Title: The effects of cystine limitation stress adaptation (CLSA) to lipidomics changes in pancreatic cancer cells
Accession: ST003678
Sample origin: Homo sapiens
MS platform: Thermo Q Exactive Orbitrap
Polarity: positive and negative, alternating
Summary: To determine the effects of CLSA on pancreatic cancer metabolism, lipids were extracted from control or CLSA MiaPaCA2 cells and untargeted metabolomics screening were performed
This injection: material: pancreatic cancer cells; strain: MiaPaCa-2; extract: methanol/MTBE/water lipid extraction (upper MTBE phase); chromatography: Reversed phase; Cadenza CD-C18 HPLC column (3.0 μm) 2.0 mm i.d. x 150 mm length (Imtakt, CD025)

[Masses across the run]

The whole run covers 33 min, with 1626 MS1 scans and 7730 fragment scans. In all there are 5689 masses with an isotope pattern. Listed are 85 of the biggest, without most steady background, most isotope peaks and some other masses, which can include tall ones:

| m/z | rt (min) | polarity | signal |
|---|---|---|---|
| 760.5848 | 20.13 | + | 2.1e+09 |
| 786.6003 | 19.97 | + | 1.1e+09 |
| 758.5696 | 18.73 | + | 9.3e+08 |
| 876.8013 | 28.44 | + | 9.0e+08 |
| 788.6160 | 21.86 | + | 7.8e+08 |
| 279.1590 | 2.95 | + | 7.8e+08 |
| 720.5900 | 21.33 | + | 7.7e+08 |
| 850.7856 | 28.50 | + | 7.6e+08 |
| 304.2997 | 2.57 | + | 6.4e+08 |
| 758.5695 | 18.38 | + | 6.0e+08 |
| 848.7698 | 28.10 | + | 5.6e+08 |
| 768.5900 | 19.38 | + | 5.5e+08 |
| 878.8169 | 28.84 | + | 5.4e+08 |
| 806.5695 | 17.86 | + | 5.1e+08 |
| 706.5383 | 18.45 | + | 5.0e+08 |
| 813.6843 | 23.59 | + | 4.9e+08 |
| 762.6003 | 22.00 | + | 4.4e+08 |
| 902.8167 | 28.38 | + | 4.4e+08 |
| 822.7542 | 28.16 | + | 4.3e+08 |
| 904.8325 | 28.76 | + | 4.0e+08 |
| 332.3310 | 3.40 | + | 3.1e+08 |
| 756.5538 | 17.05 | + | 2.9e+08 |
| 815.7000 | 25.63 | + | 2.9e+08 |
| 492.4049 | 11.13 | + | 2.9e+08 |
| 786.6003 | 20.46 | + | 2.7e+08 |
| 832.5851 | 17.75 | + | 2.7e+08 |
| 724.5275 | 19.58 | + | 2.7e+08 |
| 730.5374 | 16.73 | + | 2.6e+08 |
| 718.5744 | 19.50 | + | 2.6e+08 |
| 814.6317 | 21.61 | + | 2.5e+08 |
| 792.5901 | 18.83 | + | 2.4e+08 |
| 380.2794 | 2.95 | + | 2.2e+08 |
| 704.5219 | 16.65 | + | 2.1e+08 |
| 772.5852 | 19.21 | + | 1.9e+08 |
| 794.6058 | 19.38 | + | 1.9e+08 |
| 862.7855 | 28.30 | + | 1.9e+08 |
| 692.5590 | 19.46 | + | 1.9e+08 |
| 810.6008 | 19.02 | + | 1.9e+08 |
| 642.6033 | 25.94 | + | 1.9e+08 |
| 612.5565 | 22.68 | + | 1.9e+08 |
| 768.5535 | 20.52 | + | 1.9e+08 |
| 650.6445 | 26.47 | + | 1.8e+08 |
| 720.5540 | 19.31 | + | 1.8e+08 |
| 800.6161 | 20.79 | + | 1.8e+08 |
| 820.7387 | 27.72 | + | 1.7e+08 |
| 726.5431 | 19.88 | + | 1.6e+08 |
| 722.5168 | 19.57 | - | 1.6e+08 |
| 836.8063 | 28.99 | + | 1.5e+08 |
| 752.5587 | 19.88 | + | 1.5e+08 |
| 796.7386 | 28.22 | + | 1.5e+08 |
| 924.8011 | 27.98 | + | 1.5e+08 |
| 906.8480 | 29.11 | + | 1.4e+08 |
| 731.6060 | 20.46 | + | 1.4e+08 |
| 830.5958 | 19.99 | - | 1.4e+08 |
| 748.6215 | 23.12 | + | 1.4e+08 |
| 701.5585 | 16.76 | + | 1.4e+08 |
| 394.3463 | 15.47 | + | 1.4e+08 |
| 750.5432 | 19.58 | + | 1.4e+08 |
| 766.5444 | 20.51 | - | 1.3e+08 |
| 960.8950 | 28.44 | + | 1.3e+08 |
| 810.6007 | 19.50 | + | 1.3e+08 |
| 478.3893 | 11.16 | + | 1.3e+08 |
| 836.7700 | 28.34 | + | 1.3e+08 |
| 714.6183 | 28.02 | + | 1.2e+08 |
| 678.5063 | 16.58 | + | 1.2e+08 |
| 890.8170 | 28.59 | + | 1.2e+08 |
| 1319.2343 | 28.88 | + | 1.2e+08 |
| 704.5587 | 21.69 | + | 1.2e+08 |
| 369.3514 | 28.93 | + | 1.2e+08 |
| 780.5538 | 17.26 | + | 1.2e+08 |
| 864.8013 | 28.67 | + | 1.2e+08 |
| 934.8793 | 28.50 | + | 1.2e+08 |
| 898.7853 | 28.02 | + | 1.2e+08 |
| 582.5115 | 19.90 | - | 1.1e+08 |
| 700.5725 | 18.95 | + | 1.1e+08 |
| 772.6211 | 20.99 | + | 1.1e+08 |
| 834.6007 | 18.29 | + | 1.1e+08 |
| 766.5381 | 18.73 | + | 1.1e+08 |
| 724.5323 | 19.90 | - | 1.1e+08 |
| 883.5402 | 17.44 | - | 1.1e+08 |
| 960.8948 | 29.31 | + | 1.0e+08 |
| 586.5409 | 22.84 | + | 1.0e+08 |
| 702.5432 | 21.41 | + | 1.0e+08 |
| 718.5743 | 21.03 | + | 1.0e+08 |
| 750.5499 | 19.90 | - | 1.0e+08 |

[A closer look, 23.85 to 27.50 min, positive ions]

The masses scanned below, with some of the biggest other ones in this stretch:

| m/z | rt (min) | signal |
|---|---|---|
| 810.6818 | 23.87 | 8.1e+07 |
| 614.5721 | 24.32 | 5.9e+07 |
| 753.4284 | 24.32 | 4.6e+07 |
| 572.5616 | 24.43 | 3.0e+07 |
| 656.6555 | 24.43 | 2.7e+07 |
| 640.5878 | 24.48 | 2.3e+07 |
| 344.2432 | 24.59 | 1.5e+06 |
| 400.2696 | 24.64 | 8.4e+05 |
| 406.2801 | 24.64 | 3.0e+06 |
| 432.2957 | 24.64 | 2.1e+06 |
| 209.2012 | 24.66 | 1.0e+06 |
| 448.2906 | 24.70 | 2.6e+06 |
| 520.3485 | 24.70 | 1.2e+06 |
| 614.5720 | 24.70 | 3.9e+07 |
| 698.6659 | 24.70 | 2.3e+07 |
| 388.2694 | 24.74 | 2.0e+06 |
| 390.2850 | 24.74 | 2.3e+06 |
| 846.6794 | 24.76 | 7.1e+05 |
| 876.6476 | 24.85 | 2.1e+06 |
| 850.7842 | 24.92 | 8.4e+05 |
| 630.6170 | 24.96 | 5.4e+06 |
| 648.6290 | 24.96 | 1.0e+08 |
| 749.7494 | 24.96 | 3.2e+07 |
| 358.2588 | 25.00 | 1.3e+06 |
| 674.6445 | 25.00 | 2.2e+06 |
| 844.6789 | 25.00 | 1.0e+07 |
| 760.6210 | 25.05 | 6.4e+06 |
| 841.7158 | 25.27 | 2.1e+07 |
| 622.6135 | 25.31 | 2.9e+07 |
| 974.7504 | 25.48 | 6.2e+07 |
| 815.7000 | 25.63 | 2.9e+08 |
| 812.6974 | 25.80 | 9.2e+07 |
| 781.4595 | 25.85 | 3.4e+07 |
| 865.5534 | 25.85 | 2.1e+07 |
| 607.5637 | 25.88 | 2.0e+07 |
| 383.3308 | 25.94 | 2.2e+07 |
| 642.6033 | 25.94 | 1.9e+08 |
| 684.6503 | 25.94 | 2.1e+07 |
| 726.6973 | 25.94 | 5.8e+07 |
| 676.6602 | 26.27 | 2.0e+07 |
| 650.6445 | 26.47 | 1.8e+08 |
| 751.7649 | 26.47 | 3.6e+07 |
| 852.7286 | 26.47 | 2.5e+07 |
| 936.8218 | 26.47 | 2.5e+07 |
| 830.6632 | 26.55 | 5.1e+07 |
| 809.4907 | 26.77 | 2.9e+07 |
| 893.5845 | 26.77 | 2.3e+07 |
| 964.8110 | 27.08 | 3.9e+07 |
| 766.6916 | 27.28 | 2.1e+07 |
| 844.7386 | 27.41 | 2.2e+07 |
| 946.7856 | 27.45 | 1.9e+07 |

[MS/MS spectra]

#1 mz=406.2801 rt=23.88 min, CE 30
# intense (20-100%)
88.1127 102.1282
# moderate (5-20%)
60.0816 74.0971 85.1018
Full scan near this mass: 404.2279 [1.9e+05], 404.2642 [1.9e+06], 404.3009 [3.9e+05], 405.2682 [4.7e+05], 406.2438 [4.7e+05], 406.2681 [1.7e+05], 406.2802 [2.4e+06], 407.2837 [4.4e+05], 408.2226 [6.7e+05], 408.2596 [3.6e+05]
Ion formula probably C20H40NO7+. This ion alone may not settle the call.
Peak formulas, by exact mass: 60.0816 C3H10N+ | 74.0971 C4H12N+ | 85.1018 C6H13+ | 88.1127 C5H14N+ | 102.1282 C6H16N+

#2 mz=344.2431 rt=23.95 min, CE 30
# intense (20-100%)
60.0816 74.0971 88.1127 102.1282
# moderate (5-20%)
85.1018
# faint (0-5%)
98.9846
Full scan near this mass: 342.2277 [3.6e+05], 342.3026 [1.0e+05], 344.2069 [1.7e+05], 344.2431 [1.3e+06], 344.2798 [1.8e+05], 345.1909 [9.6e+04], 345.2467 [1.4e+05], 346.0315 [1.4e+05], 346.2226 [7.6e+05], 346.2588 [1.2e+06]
Ion formula probably C18H34NO5+.
Peak formulas, by exact mass: 60.0816 C3H10N+ | 74.0971 C4H12N+ | 85.1018 C6H13+ | 88.1127 C5H14N+ | 102.1282 C6H16N+

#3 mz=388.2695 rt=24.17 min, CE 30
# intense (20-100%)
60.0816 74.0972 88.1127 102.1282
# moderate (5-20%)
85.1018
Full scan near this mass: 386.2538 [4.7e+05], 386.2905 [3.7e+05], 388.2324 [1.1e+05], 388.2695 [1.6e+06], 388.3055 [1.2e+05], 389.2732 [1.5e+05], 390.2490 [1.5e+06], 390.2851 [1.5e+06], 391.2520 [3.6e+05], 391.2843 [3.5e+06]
Ion formula probably C20H38NO6+.
Peak formulas, by exact mass: 85.1018 C6H13+

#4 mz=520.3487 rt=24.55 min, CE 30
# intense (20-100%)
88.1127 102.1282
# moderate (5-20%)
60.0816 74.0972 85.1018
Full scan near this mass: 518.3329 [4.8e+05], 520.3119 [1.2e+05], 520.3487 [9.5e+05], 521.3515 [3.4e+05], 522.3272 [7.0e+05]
Formula candidates: C26H50NO9+ 0.82. If C26H50NO9+: fragment formulas: 102.1282 C6H16N+, 88.1127 C5H14N+, 85.1018 C6H13+, 74.0972 C4H12N+, 60.0816 C3H10N+. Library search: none.

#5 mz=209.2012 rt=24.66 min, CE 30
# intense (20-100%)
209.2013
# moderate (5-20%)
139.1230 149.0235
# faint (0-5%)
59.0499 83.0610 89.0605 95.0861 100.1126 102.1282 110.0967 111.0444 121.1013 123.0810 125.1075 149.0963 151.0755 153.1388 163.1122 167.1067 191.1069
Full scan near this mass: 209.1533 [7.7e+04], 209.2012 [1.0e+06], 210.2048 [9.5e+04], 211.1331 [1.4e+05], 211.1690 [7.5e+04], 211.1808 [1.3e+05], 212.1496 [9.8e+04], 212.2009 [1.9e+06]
Ion formula probably C13H25N2+.
Peak formulas, by exact mass: 83.0610 C4H7N2+ | 95.0861 C7H11+ | 100.1126 C6H14N+ | 102.1282 C6H16N+ | 110.0967 C7H12N+ (C6H13N lost) | 121.1013 C9H13+ (C4H12N2 lost) | 125.1075 C7H13N2+ (C6H12 lost) | 139.1230 C8H15N2+ (C5H10 lost) | 153.1388 C9H17N2+ (C4H8 lost) | 209.2013 C13H25N2+ precursor

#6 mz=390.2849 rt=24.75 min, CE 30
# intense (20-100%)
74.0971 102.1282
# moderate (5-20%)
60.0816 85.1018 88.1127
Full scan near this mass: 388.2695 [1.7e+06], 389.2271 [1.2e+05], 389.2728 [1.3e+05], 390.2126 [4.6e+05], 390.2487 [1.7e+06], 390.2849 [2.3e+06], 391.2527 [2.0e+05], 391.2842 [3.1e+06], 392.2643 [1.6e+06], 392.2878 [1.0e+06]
Formula candidates: C20H40NO6+ 0.88. If C20H40NO6+: assigned ions: 102.1282 C6H16N+, 88.1127 C5H14N+, 85.1018 C6H13+, 74.0971 C4H12N+, 60.0816 C3H10N+. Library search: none.

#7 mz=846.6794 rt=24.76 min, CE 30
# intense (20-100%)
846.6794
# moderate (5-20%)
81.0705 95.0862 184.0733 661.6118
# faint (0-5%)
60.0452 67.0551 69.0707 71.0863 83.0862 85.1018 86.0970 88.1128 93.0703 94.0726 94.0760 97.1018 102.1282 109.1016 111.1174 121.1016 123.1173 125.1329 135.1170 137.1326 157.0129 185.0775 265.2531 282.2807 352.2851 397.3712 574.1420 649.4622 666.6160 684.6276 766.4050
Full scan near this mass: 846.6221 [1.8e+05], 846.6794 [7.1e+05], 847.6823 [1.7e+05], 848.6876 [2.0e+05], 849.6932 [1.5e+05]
Fragments with one fitting formula: 137.1326 C10H17+, 135.1170 C10H15+, 125.1329 C9H17+, 123.1173 C9H15+, 121.1016 C9H13+, 111.1174 C8H15+, 109.1016 C8H13+, 102.1282 C6H16N+, 97.1018 C7H13+, 95.0862 C7H11+, 88.1128 C5H14N+, 86.0970 C5H12N+, 85.1018 C6H13+, 83.0862 C6H11+, 81.0705 C6H9+, 71.0863 C5H11+, 69.0707 C5H9+. No formula scored well. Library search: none.

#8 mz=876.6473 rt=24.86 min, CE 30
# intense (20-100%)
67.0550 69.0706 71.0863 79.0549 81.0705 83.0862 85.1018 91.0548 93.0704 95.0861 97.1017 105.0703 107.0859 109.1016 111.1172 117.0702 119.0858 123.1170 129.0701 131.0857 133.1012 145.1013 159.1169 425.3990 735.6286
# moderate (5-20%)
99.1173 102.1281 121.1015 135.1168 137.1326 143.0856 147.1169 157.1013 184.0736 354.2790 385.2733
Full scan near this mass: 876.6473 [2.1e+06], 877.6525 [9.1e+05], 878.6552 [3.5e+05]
The ion is C51H91NO8P+. Class: Glycerophospholipids.
Peak formulas, by exact mass: 67.0550 C5H7+ | 69.0706 C5H9+ | 71.0863 C5H11+ | 79.0549 C6H7+ | 81.0705 C6H9+ | 83.0862 C6H11+ | 85.1018 C6H13+ | 91.0548 C7H7+ | 93.0704 C7H9+ | 95.0861 C7H11+ | 97.1017 C7H13+ | 99.1173 C7H15+ | 102.1281 C6H16N+ | 105.0703 C8H9+ | 107.0859 C8H11+ | 109.1016 C8H13+ | 111.1172 C8H15+ | 117.0702 C9H9+ | 119.0858 C9H11+ | 121.1015 C9H13+ | 123.1170 C9H15+ | 129.0701 C10H9+ | 131.0857 C10H11+ | 133.1012 C10H13+ | 135.1168 C10H15+ | 137.1326 C10H17+ | 143.0856 C11H11+ | 145.1013 C11H13+ | 147.1169 C11H15+ | 157.1013 C12H13+ | 159.1169 C12H15+ | 184.0736 C5H15NO4P+ | 354.2790 C24H36NO+ | 425.3990 C27H53O3+ | 735.6286 C49H83O4+

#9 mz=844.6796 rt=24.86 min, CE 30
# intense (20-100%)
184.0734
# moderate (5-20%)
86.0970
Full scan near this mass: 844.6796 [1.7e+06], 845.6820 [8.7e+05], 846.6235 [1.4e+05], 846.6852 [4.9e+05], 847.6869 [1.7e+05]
Likely formula C48H94NO8P ([M+H]+, ion C48H95NO8P+). Class: Glycerophospholipids.
Peak formulas, by exact mass: 86.0970 C5H12N+ | 184.0734 C5H15NO4P+

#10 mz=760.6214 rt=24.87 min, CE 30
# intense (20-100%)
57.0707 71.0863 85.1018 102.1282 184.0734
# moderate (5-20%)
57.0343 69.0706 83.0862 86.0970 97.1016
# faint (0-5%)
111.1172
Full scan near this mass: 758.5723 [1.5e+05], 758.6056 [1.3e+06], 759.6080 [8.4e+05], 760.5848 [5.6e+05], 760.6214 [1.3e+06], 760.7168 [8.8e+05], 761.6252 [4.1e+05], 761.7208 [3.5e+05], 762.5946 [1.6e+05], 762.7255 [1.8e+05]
Lipid PE O-38:1 (C43H86NO7P, [M+H]+); chains and positions are not fixed.
Peak formulas, by exact mass: 57.0343 C3H5O+ | 57.0707 C4H9+ | 69.0706 C5H9+ | 71.0863 C5H11+ | 83.0862 C6H11+ | 85.1018 C6H13+ | 86.0970 C5H12N+ | 97.1016 C7H13+ | 102.1282 C6H16N+ | 111.1172 C8H15+ | 184.0734 C5H15NO4P+

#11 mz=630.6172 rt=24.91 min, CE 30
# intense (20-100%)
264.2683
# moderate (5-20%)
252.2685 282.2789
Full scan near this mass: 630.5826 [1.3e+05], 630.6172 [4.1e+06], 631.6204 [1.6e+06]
The fragments point to ceramide: Cer 18:1;O2/24:1, C42H81NO3, [M+H-H2O]+.
Peak formulas, by exact mass: 252.2685 C17H34N+ | 264.2683 C18H34N+ | 282.2789 C18H36NO+

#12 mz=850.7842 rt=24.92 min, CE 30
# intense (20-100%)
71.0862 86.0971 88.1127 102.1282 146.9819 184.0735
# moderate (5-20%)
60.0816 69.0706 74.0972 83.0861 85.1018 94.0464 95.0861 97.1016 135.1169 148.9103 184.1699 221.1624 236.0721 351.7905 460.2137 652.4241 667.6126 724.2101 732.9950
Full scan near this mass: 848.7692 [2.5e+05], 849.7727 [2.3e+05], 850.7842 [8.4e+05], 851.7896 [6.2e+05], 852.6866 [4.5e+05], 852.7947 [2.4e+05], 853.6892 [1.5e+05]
Fragments with one fitting formula: 135.1169 C10H15+, 102.1282 C6H16N+, 97.1016 C7H13+, 95.0861 C7H11+, 88.1127 C5H14N+, 86.0971 C5H12N+, 85.1018 C6H13+, 83.0861 C6H11+, 74.0972 C4H12N+, 71.0862 C5H11+, 69.0706 C5H9+, 60.0816 C3H10N+. No formula scored well. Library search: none.

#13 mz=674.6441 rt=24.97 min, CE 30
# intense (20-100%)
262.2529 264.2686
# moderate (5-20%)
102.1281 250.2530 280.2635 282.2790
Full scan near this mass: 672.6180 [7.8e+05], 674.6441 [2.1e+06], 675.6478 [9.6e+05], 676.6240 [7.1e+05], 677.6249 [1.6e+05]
Lipid: Cer 44:3;O2 (C44H83NO3, [M+H]+).
Peak formulas, by exact mass: 102.1281 C6H16N+ | 250.2530 C17H32N+ | 262.2529 C18H32N+ | 264.2686 C18H34N+ | 280.2635 C18H34NO+ | 282.2790 C18H36NO+

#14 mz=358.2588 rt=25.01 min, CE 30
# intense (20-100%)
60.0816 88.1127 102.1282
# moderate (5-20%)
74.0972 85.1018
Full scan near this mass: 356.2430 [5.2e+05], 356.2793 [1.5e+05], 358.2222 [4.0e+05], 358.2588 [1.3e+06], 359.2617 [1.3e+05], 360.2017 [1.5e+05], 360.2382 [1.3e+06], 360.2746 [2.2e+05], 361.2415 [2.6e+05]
Ion formula probably C19H36NO5+.
Peak formulas, by exact mass: 60.0816 C3H10N+ | 74.0972 C4H12N+ | 85.1018 C6H13+ | 88.1127 C5H14N+ | 102.1282 C6H16N+

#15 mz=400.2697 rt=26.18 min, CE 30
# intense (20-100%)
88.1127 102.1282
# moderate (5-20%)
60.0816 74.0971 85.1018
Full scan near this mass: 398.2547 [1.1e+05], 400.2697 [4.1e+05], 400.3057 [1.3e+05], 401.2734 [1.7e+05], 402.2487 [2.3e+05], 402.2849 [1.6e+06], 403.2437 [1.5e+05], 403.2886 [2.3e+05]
Ion formula probably C21H38NO6+.
Peak formulas, by exact mass: 60.0816 C3H10N+ | 74.0971 C4H12N+ | 85.1018 C6H13+ | 88.1127 C5H14N+ | 102.1282 C6H16N+

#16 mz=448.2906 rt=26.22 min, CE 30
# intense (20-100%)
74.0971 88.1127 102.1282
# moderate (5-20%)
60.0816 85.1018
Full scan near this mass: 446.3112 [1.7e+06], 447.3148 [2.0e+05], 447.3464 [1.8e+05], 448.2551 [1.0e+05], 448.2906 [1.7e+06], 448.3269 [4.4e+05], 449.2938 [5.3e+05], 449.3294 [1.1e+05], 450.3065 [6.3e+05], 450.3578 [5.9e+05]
Fragments with one fitting formula: 102.1282 C6H16N+, 88.1127 C5H14N+, 85.1018 C6H13+, 74.0971 C4H12N+. Formula candidates: C22H42NO8+ 0.84. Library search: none.

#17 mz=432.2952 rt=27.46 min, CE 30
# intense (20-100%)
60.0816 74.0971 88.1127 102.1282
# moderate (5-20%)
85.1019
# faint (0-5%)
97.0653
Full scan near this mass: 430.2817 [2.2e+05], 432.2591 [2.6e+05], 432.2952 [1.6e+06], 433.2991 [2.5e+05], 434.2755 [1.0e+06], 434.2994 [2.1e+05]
Ion formula probably C22H42NO7+.
Peak formulas, by exact mass: 85.1019 C6H13+ | 97.0653 C6H9O+

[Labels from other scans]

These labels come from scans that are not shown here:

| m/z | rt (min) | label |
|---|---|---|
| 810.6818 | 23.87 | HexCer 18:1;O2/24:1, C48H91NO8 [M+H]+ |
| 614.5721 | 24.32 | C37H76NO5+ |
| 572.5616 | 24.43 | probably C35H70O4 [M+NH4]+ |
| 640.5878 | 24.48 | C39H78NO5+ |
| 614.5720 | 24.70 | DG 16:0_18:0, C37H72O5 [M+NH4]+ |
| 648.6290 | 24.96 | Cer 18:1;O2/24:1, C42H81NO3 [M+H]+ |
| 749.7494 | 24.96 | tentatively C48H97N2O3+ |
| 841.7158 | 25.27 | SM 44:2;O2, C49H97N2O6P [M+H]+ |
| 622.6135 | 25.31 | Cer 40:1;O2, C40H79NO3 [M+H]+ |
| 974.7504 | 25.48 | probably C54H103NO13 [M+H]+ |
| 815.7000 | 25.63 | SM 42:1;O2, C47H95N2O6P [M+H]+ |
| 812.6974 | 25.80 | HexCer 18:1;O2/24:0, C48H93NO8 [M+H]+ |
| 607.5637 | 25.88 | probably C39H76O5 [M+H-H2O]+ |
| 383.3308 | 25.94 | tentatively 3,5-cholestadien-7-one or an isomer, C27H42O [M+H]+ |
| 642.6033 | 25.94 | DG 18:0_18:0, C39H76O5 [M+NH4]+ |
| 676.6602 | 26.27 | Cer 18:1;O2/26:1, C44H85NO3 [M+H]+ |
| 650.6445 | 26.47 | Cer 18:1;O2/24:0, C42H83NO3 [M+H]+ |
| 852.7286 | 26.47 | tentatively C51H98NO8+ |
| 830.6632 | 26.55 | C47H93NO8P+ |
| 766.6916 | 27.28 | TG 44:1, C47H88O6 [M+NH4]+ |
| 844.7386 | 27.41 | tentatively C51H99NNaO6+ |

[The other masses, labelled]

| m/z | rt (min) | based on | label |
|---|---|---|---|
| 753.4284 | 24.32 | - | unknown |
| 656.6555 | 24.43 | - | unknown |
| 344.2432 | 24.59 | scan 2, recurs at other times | tentatively C18H34NO5+ (perhaps background, or a peak's tail) |
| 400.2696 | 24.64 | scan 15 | tentatively C21H38NO6+ |
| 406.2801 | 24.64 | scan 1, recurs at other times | tentatively C20H40NO7+ (perhaps background, or a peak's tail) |
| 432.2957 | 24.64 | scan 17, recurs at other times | tentatively C22H42NO7+ (perhaps background, or a peak's tail) |
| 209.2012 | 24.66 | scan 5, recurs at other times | tentatively C13H25N2+ (perhaps background, or a peak's tail) |
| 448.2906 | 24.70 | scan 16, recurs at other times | unknown (perhaps background, or a peak's tail) |
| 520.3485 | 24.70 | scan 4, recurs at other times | unknown (perhaps background, or a peak's tail) |
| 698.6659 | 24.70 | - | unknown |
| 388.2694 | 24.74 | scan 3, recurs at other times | tentatively C20H38NO6+ (perhaps background, or a peak's tail) |
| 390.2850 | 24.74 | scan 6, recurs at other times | unknown (perhaps background, or a peak's tail) |
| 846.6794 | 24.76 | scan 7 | unknown |
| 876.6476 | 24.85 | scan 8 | C51H91NO8P+ |
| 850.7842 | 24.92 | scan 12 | unknown |
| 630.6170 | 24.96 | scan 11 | Cer 18:1;O2/24:1, C42H81NO3 [M+H-H2O]+ |
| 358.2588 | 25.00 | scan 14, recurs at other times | tentatively C19H36NO5+ (perhaps background, or a peak's tail) |
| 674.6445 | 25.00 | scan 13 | Cer 44:3;O2, C44H83NO3 [M+H]+ |
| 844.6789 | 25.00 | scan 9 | probably C48H94NO8P [M+H]+ |
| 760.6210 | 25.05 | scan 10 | PE O-38:1, C43H86NO7P [M+H]+ |
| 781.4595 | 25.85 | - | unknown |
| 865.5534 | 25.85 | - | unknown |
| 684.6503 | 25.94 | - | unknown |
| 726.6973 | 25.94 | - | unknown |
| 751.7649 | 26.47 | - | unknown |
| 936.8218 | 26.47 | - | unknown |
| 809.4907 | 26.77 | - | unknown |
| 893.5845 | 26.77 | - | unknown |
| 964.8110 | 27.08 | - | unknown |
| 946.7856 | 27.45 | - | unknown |